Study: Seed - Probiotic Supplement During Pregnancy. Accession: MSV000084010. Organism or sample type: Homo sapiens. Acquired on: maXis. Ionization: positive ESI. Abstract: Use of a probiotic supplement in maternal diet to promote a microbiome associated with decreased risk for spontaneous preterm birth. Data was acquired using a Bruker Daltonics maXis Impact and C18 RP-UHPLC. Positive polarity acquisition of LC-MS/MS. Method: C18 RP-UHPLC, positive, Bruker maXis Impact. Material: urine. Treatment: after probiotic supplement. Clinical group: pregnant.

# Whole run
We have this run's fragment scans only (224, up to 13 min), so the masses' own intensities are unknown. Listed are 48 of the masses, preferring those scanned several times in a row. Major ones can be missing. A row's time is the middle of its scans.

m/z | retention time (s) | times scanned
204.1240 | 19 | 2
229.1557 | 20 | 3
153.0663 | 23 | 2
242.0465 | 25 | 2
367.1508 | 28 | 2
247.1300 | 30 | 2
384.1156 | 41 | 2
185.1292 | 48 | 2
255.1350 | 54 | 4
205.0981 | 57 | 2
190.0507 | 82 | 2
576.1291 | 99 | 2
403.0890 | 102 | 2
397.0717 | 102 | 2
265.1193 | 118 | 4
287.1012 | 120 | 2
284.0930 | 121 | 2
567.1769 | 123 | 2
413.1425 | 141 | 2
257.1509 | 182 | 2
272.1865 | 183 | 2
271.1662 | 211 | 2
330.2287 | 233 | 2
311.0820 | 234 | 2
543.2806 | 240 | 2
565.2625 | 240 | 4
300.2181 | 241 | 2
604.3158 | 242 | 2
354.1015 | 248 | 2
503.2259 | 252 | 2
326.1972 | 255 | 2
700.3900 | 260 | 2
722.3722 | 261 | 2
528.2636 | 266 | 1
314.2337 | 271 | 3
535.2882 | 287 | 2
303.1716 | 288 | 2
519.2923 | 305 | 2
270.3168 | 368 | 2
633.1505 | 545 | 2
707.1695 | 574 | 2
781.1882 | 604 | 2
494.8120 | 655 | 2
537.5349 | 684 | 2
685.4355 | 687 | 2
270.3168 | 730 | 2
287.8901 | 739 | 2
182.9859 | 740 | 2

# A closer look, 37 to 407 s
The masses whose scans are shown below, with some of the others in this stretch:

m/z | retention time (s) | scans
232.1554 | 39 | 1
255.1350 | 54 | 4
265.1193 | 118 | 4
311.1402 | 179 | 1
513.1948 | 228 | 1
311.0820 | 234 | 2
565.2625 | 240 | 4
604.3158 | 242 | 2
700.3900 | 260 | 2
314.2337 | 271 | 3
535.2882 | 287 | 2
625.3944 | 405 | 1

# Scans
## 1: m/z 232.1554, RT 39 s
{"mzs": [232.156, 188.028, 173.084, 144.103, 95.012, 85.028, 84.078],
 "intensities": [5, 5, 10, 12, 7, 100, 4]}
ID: Ion formula C11H22NO4+; adduct and structure open. Likely class: Fatty Acyls. This scan alone may not settle the call.
Fragment ions: 85.028 = C4H5O2+; 95.012 = C5H3O2+; 232.156 = C11H22NO4+ (precursor)

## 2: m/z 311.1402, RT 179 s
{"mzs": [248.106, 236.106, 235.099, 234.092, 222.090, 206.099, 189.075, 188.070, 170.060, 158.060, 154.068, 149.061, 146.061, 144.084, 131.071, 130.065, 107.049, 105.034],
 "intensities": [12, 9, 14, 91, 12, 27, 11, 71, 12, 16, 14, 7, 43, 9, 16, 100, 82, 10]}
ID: Tentatively O=C(O)C(Cc1c[nH]c2ccccc12)NCc1ccc(O)cc1 or a related isomer (C18H18N2O3, [M+H]+).
Fragment ions: 105.034 = C7H5O+; 107.049 = C7H7O+; 130.065 = C9H8N+; 146.061 = C9H8NO+; 158.060 = C10H8NO+; 170.060 = C11H8NO+; 188.070 = C11H10NO2+; 234.092 = C16H12NO+; 235.099 = C16H13NO+•
Possible structures for C18H18N2O3 [M+H]+ (probability): 0.28 O=C(O)C(Cc1c[nH]c2ccccc12)NCc1ccc(O)cc1; 0.04 O=C(O)C(Cc1c[nH]c2ccccc12)NCc1ccccc1O; 0.68 other

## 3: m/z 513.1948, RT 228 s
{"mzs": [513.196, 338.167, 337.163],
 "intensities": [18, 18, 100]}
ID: Ion formula probably C22H34NaO12+. Another ion of the same compound would help confirm this.
Fragment ions: 337.163 = C16H26NaO6+; 513.196 = C22H34NaO12+ (precursor)

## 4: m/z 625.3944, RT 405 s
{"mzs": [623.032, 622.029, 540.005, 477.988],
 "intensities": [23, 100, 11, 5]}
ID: Ion formula probably C34H57O10+. This spectrum alone may not be enough to confirm it. Much of the strong signal is not assigned to this ion.

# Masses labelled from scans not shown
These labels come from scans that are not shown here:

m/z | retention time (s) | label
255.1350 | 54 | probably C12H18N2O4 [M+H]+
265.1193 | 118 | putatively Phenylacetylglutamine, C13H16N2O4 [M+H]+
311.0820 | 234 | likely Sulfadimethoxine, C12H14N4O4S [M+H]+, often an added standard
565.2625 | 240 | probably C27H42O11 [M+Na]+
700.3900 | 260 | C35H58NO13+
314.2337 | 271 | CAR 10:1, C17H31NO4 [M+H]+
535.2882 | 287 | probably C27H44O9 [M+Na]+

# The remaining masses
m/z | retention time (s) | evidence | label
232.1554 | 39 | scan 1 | probably C11H22NO4+
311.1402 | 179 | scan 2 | tentatively O=C(O)C(Cc1c[nH]c2ccccc12)NCc1ccc(O)cc1 or an isomer, C18H18N2O3 [M+H]+
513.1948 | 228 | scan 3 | tentatively C22H34NaO12+
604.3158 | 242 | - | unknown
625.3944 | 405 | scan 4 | tentatively C34H57O10+ (the spectrum may be mixed)